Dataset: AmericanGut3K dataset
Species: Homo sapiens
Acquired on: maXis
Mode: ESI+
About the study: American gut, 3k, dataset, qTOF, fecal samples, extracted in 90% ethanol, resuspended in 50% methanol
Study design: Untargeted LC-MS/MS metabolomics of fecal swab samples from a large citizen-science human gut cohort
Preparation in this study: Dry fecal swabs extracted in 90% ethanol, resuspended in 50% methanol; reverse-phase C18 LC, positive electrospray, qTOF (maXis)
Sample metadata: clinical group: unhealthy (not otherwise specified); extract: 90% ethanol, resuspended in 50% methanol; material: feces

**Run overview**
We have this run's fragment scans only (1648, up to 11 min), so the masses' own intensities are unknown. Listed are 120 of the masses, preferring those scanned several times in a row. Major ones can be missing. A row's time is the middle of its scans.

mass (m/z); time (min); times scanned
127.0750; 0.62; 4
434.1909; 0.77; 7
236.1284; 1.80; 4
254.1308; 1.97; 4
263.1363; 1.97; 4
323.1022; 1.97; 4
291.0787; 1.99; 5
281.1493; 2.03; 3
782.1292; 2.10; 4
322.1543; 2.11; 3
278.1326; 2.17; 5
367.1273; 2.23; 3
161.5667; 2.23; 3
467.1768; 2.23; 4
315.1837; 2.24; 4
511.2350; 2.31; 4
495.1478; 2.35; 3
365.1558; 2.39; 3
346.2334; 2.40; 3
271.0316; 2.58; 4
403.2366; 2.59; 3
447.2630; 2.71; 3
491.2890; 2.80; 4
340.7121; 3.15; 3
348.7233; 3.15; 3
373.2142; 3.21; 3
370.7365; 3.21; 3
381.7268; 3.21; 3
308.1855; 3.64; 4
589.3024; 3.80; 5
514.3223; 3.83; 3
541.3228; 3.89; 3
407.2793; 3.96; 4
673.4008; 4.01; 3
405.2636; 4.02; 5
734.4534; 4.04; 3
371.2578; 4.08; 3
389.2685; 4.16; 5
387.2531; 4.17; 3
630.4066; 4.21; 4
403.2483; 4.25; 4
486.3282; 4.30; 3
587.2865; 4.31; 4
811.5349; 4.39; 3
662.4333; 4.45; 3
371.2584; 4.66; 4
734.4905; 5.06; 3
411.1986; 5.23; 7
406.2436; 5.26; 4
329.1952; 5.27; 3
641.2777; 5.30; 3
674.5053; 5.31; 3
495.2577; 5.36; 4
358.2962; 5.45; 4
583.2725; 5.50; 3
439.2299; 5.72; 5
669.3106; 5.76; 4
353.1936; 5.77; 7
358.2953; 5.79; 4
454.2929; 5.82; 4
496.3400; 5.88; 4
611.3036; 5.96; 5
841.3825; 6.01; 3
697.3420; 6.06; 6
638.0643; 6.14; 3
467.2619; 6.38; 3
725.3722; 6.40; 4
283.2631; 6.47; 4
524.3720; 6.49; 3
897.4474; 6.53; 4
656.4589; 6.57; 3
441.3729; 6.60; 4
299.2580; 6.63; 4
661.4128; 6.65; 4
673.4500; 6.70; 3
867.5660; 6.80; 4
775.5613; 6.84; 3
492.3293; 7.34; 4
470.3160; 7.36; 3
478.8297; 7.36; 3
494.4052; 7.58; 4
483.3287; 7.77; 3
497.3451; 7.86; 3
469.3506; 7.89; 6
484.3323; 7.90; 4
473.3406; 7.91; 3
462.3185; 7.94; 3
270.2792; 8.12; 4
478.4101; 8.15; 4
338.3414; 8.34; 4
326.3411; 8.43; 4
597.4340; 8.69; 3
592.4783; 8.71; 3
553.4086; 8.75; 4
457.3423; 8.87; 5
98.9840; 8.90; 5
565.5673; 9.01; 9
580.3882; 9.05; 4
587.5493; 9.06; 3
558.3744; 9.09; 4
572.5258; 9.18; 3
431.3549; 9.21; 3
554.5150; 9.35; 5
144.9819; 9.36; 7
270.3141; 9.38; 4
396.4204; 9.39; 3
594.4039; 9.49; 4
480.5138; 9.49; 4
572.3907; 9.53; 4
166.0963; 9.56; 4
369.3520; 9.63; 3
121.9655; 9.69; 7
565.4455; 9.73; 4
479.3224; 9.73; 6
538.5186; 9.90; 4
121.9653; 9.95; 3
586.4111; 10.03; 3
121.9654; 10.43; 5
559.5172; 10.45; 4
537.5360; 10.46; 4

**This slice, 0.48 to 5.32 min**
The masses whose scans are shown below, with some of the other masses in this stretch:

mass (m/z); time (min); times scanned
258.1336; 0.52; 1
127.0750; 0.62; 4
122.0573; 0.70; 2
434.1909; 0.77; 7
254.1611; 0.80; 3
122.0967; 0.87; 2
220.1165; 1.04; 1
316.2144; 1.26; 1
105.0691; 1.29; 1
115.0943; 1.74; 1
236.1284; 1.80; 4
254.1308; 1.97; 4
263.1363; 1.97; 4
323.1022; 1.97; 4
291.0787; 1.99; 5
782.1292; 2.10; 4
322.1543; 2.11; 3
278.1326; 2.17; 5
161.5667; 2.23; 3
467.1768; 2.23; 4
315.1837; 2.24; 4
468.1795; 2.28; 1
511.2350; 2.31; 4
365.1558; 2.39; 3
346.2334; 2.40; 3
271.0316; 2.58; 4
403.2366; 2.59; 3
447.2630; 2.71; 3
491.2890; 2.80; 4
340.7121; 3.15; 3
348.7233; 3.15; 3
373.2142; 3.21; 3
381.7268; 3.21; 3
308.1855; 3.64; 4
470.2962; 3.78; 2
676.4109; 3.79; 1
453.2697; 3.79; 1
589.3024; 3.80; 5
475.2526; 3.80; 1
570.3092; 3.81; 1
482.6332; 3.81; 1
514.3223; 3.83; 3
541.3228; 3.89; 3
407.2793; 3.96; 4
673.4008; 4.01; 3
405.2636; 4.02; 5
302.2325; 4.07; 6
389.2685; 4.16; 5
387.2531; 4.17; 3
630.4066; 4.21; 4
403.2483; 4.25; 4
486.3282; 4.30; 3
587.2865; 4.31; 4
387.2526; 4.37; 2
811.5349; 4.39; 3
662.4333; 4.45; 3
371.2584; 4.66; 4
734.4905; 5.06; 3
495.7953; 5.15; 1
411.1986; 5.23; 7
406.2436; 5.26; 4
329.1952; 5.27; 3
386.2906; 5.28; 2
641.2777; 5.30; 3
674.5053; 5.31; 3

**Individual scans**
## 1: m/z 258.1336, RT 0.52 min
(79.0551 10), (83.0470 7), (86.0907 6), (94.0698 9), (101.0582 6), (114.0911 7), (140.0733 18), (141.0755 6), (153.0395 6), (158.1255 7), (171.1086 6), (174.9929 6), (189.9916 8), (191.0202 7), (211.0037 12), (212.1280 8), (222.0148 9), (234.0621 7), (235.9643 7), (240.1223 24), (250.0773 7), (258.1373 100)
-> Losses from the precursor: H2O to 240.1223, CH2O2 to 212.1280.

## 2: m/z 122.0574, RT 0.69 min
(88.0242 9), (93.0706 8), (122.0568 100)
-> Tentative composition C5H9NNaO+. This ion alone may not settle the call.

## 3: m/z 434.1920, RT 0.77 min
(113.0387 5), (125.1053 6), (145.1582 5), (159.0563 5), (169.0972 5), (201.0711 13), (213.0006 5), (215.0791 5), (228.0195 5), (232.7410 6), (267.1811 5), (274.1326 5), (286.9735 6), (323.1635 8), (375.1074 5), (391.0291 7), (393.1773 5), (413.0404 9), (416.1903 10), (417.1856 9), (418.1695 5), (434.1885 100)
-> Tentative composition C25H28N3O2S+. This scan alone may not settle the call.

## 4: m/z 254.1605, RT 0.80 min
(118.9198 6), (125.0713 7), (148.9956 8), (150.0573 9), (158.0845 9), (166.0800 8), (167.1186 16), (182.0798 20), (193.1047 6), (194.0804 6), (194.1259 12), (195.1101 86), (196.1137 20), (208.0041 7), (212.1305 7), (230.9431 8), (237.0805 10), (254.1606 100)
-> Tentative composition C11H20N5O2+. This scan alone may not settle the call. Estimated probability 0.70.
Possible structures for C11H19N5O2 [M+H]+ (probability):
  0.29 Verpacamide A, NC(N)=NCCCC1NC(=O)C2CCCN2C1=O
  0.71 other
Peak assignments:
  125.0713 = C6H9N2O+
  158.0845 = C10H10N2+•
  167.1186 = C9H15N2O+ (C2H5N3O lost)
  182.0798 = C7H10N4O2+•
  195.1101 = C8H13N5O+•
  254.1606 = precursor

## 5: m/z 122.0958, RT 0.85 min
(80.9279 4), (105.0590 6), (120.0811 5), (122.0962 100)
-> Tentative composition C8H12N+. This scan alone may not settle the call.

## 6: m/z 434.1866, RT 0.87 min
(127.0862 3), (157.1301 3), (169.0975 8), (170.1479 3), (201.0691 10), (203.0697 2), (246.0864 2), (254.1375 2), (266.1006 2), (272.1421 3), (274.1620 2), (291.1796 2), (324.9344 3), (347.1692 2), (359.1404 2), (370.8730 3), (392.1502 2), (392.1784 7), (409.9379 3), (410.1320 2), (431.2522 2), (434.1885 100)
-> Tentatively Acetophenazine, CC(=O)c1ccc2c(c1)N(CCCN1CCN(CCO)CC1)c1ccccc1S2 or a related isomer (C23H29N3O2S, [M+Na]+). This scan alone may not settle the call. Estimated probability 0.62.
Possible structures for C23H29N3O2S [M+Na]+ (probability):
  0.36 Acetophenazine, CC(=O)c1ccc2c(c1)N(CCCN1CCN(CCO)CC1)c1ccccc1S2
  0.64 other
Peak assignments:
  127.0862 = C6H11N2O+
  254.1375 = C14H19N2NaO+•
  266.1006 = C17H16NS+
  274.1620 = C17H24NS+
  359.1404 = C20H22N3NaS+•
  392.1502 = C21H25N2NaO2S+•
  434.1885 = precursor

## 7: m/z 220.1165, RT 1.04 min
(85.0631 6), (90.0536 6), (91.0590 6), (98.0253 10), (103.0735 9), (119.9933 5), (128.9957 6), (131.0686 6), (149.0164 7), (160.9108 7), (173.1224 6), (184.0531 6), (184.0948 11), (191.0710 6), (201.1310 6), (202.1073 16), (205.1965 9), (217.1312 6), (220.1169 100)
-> The ion is C9H18NO5+. This scan alone may not settle the call.

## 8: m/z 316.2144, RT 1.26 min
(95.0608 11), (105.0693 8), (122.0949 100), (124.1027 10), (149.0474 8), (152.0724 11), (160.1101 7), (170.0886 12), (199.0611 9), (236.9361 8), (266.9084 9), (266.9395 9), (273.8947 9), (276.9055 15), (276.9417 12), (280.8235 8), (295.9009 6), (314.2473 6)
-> Low-mass fragments fit 105.0693 C8H9+, 95.0608 C5H7N2+.

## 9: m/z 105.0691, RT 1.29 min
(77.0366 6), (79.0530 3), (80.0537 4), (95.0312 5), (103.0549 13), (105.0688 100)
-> Tentative composition C8H9+. This scan alone may not settle the call.

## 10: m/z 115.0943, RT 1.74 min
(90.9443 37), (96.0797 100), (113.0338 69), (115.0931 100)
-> Tentative composition C6H12NO+. What was isolated is the M+1 isotope of that ion.

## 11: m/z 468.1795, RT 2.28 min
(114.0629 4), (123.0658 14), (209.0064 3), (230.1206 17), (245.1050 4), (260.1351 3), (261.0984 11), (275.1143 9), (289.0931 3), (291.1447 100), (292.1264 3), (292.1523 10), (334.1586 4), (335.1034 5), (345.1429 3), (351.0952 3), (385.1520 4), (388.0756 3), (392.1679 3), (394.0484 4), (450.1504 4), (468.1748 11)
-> Ion C20H27N4O9+, likely [M+H]+ of C20H26N4O9; structure open. What was isolated is the M+1 isotope of that ion. Estimated probability 0.84.

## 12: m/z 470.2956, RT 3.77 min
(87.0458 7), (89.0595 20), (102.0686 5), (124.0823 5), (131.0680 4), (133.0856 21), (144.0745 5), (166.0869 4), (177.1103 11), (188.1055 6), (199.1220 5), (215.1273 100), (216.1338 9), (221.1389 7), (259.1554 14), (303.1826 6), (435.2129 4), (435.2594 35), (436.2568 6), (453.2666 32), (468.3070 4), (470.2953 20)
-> Ion C21H44NO10+, likely [M+NH4]+ of C21H40O10; structure open. Estimated probability 0.88.
Possible structures for C21H40O10 [M+NH4]+ (probability):
  0.17 O=C(O)CCCCCCCC(=O)OCCOCCOCCOCCOCCOCCO (in silico)
  0.83 other
Peak assignments:
  89.0595 = C4H9O2+
  133.0856 = C6H13O3+
  166.0869 = C9H12NO2+
  188.1055 = C12H14NO+
  215.1273 = C11H19O4+
  221.1389 = C10H21O5+
  435.2594 = C21H39O9+ (H2O + NH3 lost)
  453.2666 = C21H41O10+ (NH3 lost)
  470.2953 = precursor

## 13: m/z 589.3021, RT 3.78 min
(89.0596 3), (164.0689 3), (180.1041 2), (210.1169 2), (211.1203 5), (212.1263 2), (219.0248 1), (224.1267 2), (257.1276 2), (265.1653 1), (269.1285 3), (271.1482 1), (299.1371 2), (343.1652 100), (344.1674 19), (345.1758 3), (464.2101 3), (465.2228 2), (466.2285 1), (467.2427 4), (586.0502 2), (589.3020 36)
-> [M+H]+ of C33H40N4O6; best candidate, uncertain: C=CC1=C(C)C(CC2=NC(=Cc3[nH]c(CC4NC(=O)C(C)=C4CC)c(C)c3CCC(=O)O)C(CCC(=O)O)=C2C)NC1=O. Estimated probability 0.58.
Possible structures for C33H40N4O6 [M+H]+ (probability):
  0.58 C=CC1=C(C)C(CC2=NC(=Cc3[nH]c(CC4NC(=O)C(C)=C4CC)c(C)c3CCC(=O)O)C(CCC(=O)O)=C2C)NC1=O
  0.42 other
Peak assignments:
  343.1652 = C19H23N2O4+
  589.3020 = precursor

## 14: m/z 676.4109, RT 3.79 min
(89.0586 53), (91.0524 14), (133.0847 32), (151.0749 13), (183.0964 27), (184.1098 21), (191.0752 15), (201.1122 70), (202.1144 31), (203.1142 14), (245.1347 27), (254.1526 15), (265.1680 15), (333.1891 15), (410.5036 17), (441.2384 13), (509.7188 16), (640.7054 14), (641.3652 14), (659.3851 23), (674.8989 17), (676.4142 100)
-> Losses from the precursor: NH3 to 659.3851. Low-mass fragments fit 89.0586 C4H9O2+. Commonly read as 89.0586 (polyethylene glycol unit), though other structures fit.

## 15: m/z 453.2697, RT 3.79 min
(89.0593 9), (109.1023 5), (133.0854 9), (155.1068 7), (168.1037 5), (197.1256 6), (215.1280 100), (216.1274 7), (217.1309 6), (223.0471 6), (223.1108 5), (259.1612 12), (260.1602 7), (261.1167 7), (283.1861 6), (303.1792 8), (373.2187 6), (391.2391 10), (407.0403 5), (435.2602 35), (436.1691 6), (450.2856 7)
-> Appears at about the same time as scan 12, and the two masses fit one molecule, C21H40O10, as [M+NH4]+ there and [M+H]+ here. That would make the ion C21H41O10+.
Possible structures for C21H40O10 [M+H]+ (probability):
  0.15 O=C(O)CCCCCCCC(=O)OCCOCCOCCOCCOCCOCCO (in silico)
  0.85 other
Peak assignments:
  89.0593 = C4H9O2+
  133.0854 = C6H13O3+
  155.1068 = C9H15O2+
  215.1280 = C11H19O4+
  223.1108 = C16H15O+
  303.1792 = C15H27O6+
  435.2602 = C21H39O9+ (H2O lost)

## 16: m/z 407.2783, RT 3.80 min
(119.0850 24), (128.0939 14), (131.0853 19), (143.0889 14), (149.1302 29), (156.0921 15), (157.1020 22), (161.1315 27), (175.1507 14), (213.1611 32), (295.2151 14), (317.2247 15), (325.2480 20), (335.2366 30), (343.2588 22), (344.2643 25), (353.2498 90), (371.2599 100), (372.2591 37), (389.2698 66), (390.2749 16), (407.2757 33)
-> The ion is C24H39O5+. This scan alone may not settle the call.

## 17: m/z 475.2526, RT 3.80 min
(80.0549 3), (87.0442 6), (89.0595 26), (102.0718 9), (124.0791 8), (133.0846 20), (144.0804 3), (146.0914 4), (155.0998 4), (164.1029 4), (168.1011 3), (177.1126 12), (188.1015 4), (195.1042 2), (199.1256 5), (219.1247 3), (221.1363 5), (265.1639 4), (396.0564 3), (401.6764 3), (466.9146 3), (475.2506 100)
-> Comes out with scan 12, and together they fit one molecule, C21H40O10, as [M+NH4]+ there and [M+Na]+ here. From this scan alone: Low-mass fragments fit 146.0914 C5H12N3O2+, 144.0804 C10H10N+, 89.0595 C4H9O2+, 87.0442 C4H7O2+. Commonly read as 89.0595 (polyethylene glycol unit), though other structures fit.

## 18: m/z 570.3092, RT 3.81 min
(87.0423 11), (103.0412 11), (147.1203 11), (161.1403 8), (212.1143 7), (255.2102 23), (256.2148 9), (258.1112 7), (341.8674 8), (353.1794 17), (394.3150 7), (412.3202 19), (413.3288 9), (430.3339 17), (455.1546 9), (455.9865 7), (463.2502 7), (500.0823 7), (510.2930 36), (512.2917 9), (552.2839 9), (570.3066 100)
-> The ion is C29H48NO8S+. This scan alone may not settle the call.

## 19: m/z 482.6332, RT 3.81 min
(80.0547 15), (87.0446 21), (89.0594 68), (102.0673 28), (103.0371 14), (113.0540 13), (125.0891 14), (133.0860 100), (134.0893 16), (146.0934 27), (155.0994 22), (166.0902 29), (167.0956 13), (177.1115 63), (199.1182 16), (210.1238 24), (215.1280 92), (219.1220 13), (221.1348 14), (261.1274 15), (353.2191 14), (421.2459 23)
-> Low-mass fragments fit 133.0860 C6H13O3+, 89.0594 C4H9O2+, 87.0446 C4H7O2+. Commonly read as 133.0860 (polyethylene glycol unit), 89.0594 (polyethylene glycol unit), though other structures fit.

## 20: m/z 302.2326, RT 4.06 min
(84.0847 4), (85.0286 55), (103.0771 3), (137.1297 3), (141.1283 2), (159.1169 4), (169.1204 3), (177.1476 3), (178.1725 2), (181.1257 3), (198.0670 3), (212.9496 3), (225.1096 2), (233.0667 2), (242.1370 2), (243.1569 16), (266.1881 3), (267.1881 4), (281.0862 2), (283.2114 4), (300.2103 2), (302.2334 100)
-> The ion is C16H32NO4+. Estimated probability 0.96. Likely class: Fatty Acyls.
Peak assignments:
  85.0286 = C4H5O2+
  159.1169 = C12H15+
  177.1476 = C9H21O3+
  302.2334 = precursor

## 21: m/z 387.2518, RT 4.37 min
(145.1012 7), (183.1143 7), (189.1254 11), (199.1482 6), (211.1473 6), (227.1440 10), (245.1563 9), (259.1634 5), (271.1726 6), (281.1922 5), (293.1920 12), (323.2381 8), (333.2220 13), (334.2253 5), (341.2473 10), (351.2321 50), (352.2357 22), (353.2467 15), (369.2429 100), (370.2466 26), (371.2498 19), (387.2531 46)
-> The ion is C24H35O4+. Estimated probability 0.99. Likely class: Steroids and steroid derivatives.
Possible structures for C24H34O4 [M+H]+ (probability):
  0.12 3,12-Dioxo-5beta-chol-14-en-24-oic Acid, CC(CCC(=O)O)C1CC=C2C3CCC4CC(=O)CCC4(C)C3CC(=O)C21C
  0.88 other
Peak assignments:
  145.1012 = C11H13+
  199.1482 = C15H19+
  211.1473 = C16H19+
  227.1440 = C16H19O+
  323.2381 = C23H31O+ (CH2O2 + H2O lost)
  333.2220 = C24H29O+ (3 H2O lost)
  341.2473 = C23H33O2+ (CH2O2 lost)
  351.2321 = C24H31O2+ (2 H2O lost)
  369.2429 = C24H33O3+ (H2O lost)
  387.2531 = precursor

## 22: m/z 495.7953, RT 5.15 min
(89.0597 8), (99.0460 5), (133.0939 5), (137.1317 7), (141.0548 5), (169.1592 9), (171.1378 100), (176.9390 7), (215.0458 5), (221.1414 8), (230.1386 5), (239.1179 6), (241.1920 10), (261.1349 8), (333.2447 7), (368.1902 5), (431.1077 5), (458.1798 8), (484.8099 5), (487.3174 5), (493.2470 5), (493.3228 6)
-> Low-mass fragments fit 169.1592 C11H21O+, 137.1317 C10H17+, 89.0597 C4H9O2+.

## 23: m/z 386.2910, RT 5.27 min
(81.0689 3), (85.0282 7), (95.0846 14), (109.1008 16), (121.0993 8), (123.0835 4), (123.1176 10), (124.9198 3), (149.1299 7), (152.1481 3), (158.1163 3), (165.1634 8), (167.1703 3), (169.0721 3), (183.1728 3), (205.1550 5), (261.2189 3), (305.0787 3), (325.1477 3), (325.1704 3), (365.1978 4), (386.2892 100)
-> Tentative composition C21H40NO5+.

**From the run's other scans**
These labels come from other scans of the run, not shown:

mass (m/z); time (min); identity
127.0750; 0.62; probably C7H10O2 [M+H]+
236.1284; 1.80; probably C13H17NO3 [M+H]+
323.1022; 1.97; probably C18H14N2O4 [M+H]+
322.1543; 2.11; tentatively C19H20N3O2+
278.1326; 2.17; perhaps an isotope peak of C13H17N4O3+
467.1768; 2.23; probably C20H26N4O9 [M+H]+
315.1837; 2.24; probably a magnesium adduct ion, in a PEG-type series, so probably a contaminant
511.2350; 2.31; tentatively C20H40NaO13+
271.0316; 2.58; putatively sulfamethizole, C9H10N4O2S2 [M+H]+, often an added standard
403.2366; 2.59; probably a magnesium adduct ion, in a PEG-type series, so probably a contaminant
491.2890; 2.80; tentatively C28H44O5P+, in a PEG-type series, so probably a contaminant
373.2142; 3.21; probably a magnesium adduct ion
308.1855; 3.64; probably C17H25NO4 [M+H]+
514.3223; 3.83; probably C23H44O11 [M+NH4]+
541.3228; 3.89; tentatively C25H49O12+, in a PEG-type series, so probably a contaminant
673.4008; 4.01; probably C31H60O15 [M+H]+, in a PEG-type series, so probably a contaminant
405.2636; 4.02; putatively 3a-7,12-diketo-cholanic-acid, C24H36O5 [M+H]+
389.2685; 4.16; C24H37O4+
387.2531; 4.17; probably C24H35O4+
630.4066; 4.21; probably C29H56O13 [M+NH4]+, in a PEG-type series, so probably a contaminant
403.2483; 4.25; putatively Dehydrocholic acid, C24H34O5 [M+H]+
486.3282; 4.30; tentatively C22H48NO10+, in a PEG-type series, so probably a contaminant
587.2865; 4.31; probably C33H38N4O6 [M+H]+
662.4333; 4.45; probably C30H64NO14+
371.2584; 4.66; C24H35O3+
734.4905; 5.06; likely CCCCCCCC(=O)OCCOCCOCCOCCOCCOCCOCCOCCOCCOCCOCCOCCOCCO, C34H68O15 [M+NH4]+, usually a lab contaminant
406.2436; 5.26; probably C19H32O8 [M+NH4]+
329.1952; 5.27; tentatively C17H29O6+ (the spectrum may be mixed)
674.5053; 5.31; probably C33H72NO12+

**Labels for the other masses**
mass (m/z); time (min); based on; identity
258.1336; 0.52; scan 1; unknown
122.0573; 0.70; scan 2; tentatively C5H9NNaO+
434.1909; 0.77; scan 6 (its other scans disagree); tentatively Acetophenazine or an isomer, C23H29N3O2S [M+Na]+
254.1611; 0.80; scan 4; tentatively C11H20N5O2+
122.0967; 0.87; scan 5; tentatively C8H12N+
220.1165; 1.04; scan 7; probably C9H18NO5+
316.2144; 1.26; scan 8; unknown
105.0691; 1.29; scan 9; tentatively C8H9+
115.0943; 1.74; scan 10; perhaps an isotope peak of C6H12NO+
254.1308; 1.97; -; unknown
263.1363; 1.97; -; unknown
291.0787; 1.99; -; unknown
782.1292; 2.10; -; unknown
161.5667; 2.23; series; probably an ethoxylated polymer, one of a series 44.026 Da apart in neutral mass
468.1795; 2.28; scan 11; perhaps an isotope peak of C20H27N4O9+
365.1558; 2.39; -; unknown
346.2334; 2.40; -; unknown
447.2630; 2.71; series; probably an ethoxylated polymer, one of a series 44.026 Da apart in neutral mass
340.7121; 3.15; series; probably an ethoxylated polymer, one of a series 44.026 Da apart in neutral mass
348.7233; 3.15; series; probably an ethoxylated polymer, one of a series 44.026 Da apart in neutral mass
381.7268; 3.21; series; probably an ethoxylated polymer, one of a series 44.026 Da apart in neutral mass
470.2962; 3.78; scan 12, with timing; probably [M+NH4]+ of the molecule that gives 453.2697 (C21H40O10), in a PEG-type series, so probably a contaminant
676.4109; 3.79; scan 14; unknown
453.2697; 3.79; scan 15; probably C21H40O10 [M+H]+, in a PEG-type series, so probably a contaminant
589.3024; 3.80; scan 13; tentatively C=CC1=C(C)C(CC2=NC(=Cc3[nH]c(CC4NC(=O)C(C)=C4CC)c(C)c3CCC(=O)O)C(CCC(=O)O)=C2C)NC1=O, C33H40N4O6 [M+H]+
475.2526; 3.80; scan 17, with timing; probably [M+Na]+ of the molecule that gives 453.2697 (C21H40O10), in a PEG-type series, so probably a contaminant
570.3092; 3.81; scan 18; probably C29H48NO8S+
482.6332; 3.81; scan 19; unknown
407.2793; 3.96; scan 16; probably C24H39O5+
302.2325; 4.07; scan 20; C16H32NO4+
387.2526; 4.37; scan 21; C24H35O4+
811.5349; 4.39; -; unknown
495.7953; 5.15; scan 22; unknown
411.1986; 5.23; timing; probably [M+Na]+ of the molecule that gives 406.2436 (C19H32O8)
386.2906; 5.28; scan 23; tentatively C21H40NO5+
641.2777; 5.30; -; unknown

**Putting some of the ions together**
- At 3.79 min, 3 masses probably come from one molecule, C21H40O10, in a PEG-type series, so probably a contaminant: 453.2697 [M+H]+, 475.2526 [M+Na]+ and 470.2962 [M+NH4]+.
- At 5.26 min, 2 masses probably come from one molecule, C19H32O8: 406.2436 [M+NH4]+ and 411.1986 [M+Na]+.